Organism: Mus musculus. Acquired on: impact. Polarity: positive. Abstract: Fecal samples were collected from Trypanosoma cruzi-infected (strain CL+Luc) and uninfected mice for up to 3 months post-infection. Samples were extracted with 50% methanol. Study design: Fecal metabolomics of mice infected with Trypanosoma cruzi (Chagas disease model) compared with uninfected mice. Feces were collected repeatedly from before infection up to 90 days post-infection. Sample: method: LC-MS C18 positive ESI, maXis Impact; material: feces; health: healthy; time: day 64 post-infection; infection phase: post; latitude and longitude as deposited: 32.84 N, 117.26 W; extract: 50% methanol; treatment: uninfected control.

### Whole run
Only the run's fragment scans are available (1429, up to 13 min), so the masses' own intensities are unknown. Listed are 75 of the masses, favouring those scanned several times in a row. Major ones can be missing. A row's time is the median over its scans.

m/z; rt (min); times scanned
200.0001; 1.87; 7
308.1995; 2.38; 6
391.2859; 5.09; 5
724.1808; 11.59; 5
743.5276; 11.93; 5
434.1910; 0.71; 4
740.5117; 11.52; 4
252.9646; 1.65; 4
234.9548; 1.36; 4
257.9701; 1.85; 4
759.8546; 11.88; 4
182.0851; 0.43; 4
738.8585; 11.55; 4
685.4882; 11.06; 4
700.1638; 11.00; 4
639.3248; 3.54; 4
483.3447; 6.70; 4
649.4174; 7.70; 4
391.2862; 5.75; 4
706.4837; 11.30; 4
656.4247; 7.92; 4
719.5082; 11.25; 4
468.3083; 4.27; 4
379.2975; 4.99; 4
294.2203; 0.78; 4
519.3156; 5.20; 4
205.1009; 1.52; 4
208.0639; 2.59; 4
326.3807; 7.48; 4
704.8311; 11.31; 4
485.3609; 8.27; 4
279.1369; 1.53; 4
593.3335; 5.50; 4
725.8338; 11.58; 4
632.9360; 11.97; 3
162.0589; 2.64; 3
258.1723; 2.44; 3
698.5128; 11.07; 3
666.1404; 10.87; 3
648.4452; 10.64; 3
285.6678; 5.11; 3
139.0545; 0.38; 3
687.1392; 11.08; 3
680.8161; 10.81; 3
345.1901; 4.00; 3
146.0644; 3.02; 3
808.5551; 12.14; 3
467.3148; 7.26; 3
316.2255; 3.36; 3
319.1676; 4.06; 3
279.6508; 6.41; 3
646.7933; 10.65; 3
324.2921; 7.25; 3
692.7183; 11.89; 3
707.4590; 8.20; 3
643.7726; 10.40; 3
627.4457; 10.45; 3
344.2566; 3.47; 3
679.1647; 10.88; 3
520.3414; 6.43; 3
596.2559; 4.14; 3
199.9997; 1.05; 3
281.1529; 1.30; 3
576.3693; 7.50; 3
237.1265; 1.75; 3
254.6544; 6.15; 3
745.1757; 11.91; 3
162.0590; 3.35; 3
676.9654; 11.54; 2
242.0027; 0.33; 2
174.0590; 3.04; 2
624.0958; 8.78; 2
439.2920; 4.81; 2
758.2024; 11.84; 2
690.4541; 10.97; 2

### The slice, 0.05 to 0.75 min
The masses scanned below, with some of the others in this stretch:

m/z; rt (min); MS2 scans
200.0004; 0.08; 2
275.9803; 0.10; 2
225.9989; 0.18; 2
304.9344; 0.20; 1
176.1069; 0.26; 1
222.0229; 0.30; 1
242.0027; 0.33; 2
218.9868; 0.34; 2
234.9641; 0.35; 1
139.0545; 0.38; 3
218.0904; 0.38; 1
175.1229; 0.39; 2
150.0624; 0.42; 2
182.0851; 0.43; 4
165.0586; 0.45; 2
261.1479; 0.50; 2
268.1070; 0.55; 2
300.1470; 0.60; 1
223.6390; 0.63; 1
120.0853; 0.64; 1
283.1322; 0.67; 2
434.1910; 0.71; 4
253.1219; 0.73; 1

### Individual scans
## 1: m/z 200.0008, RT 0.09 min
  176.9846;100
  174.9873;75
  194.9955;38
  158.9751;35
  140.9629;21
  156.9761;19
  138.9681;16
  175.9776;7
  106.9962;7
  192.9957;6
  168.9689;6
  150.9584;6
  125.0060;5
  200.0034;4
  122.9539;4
Likely inorganic or metal-containing ion.

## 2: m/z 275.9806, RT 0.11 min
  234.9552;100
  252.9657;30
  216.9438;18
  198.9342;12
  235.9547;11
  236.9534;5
Likely inorganic or metal-containing ion.

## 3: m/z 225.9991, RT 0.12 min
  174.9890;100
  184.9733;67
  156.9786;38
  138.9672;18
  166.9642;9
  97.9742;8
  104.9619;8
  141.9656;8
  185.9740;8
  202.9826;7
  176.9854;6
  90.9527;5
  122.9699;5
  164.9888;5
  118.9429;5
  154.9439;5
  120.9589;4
Likely inorganic or metal-containing ion.

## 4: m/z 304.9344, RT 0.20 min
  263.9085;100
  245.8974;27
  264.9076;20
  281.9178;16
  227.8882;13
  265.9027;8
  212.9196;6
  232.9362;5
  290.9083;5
Likely inorganic or metal-containing ion.

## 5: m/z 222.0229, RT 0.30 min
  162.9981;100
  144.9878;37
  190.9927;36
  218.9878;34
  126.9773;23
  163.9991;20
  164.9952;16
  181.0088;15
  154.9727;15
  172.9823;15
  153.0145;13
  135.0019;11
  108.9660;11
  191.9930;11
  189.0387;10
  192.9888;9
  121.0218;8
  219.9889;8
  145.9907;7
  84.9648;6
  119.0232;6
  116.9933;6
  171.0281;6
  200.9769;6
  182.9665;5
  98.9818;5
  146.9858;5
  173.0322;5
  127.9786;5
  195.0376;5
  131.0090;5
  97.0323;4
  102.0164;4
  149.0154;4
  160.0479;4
Reads as calcium adduct ion (CaC4H12N3O3S+).

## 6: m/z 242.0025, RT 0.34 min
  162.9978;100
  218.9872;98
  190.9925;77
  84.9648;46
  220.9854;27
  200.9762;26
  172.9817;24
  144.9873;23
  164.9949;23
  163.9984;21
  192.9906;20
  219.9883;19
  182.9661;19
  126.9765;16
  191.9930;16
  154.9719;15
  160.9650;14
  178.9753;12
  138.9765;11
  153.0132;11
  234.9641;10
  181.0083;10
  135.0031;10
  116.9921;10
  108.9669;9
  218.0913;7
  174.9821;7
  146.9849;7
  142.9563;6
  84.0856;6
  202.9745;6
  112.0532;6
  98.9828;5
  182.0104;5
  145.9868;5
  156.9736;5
Likely inorganic or metal-containing ion.

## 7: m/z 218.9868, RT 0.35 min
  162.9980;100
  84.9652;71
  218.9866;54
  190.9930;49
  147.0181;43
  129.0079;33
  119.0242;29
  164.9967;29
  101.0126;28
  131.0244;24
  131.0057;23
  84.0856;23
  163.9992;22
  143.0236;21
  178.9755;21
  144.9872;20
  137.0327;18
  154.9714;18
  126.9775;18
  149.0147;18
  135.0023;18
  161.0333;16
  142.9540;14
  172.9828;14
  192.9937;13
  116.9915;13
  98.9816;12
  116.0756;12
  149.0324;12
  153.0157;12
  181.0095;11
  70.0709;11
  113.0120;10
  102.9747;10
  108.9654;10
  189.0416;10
Tentative composition C7H4N2NaO3S+. The call may need more than this one scan.

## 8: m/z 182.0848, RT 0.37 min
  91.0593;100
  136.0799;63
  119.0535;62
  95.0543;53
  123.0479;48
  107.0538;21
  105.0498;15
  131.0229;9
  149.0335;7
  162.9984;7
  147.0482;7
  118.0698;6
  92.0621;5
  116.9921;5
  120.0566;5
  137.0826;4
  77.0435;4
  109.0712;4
Neutral losses: CH2O2 to 136.0799. Candidate ion formulas, none certain: C6H16NO3S+ 0.80. The first would be C6H15NO3S as [M+H]+. Under C6H16NO3S+: fragment formulas: 147.0482 C6H11O2S+, 136.0799 C5H14NOS+, 123.0479 C4H11O2S+, 119.0535 C5H11OS+, 118.0698 C5H12NS+, 107.0538 C4H11OS+, 91.0593 C4H11S+, 77.0435 C3H9S+.

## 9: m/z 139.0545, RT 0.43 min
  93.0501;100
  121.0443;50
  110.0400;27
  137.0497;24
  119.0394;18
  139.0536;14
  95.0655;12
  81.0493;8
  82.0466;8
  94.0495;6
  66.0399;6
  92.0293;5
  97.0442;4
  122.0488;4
Neutral losses: H2O to 121.0443, CO2 to 95.0655, CH2O2 to 93.0501. Candidate ion formulas, none certain: C3H11N2O2S+ 0.55. The first would be C3H10N2O2S as [M+H]+. Under C3H11N2O2S+: fragment formulas: 121.0443 C3H9N2OS+, 93.0501 C2H9N2S+.

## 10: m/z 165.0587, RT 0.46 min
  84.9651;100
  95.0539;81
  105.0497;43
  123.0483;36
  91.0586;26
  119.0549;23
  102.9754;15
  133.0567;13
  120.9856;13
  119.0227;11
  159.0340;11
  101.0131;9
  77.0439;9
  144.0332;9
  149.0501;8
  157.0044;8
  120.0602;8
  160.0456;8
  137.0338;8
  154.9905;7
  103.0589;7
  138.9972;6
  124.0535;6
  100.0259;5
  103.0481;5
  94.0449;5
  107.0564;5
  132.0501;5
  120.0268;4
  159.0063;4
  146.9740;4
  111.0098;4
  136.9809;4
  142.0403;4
Likely inorganic or metal-containing ion. A better scan would help confirm this.

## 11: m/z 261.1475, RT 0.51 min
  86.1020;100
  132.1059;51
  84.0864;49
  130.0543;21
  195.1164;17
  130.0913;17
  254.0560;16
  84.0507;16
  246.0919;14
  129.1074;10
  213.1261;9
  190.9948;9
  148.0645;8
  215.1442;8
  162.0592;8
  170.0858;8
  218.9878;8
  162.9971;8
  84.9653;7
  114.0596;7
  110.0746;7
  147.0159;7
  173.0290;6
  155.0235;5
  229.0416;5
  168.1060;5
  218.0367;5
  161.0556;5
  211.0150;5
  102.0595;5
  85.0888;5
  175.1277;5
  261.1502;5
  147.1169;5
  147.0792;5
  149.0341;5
Tentative composition C11H21N2O5+. The call may need more than this one scan. Much of the strong signal is not assigned to this ion.

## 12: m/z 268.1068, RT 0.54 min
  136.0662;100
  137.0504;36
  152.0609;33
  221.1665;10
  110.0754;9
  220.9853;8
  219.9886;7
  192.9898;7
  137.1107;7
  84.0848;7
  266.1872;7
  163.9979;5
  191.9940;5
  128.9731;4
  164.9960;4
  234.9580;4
Composition C10H14N5O4+; not identified further. A better scan would help confirm this. Much of the strong signal is not assigned to this ion.

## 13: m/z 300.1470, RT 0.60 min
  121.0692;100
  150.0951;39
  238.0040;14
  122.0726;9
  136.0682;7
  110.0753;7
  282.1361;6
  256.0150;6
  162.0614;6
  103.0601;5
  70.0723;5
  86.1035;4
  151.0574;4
Tentative composition C14H22NO6+. A better scan would help confirm this. Much of the strong signal is not assigned to this ion.

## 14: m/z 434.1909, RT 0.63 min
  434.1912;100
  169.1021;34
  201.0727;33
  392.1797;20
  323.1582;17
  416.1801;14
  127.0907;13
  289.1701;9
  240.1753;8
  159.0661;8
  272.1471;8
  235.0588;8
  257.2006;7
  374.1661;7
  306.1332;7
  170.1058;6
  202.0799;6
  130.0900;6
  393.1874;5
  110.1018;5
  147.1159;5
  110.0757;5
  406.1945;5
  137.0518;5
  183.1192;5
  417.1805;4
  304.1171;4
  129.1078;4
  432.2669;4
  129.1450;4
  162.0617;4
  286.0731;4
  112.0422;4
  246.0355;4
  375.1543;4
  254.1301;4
C17H32N5O4S2+; most likely C17H31N5O4S2 as [M+H]+. No structure assigned. A better scan would help confirm this.
Peak formulas, by exact mass: 434.1912 C17H32N5O4S2+ (precursor) | 416.1801 C17H30N5O3S2+ (H2O lost) | 406.1945 C16H32N5O3S2+ (CO lost) | 392.1797 C15H30N5O3S2+ (C2H2O lost) | 375.1543 C15H27N4O3S2+ (C2H5NO lost) | 306.1332 C12H24N3O2S2+ | 304.1171 C12H22N3O2S2+ | 183.1192 C14H15+ | 169.1021 C13H13+

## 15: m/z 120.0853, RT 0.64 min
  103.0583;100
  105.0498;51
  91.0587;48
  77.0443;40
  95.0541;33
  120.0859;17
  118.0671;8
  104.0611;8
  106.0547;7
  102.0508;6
Tentative composition C5H14NS+. The call may need more than this one scan.
Peak formulas, by exact mass: 120.0859 C5H14NS+ (precursor) | 103.0583 C5H11S+ (NH3 lost) | 91.0587 C4H11S+ (CH3N lost)

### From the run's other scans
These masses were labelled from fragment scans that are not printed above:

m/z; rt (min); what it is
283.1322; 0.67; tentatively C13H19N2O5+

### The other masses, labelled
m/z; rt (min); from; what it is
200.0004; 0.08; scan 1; probably an inorganic or metal-containing ion
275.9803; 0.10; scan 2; probably an inorganic or metal-containing ion
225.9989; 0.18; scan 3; probably an inorganic or metal-containing ion
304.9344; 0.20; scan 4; probably an inorganic or metal-containing ion
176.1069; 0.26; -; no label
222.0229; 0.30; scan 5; probably a calcium adduct ion
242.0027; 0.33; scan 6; probably an inorganic or metal-containing ion
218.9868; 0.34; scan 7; tentatively C7H4N2NaO3S+
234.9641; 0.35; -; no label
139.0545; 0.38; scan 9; no label
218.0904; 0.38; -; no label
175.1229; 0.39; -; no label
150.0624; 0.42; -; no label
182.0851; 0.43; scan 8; no label
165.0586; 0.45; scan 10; probably an inorganic or metal-containing ion
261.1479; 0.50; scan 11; tentatively C11H21N2O5+ (the spectrum may be mixed)
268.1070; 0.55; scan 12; probably C10H14N5O4+ (the spectrum may be mixed)
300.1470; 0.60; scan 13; tentatively C14H22NO6+ (the spectrum may be mixed)
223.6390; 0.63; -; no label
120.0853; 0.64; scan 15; tentatively C5H14NS+
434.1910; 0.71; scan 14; probably C17H31N5O4S2 [M+H]+
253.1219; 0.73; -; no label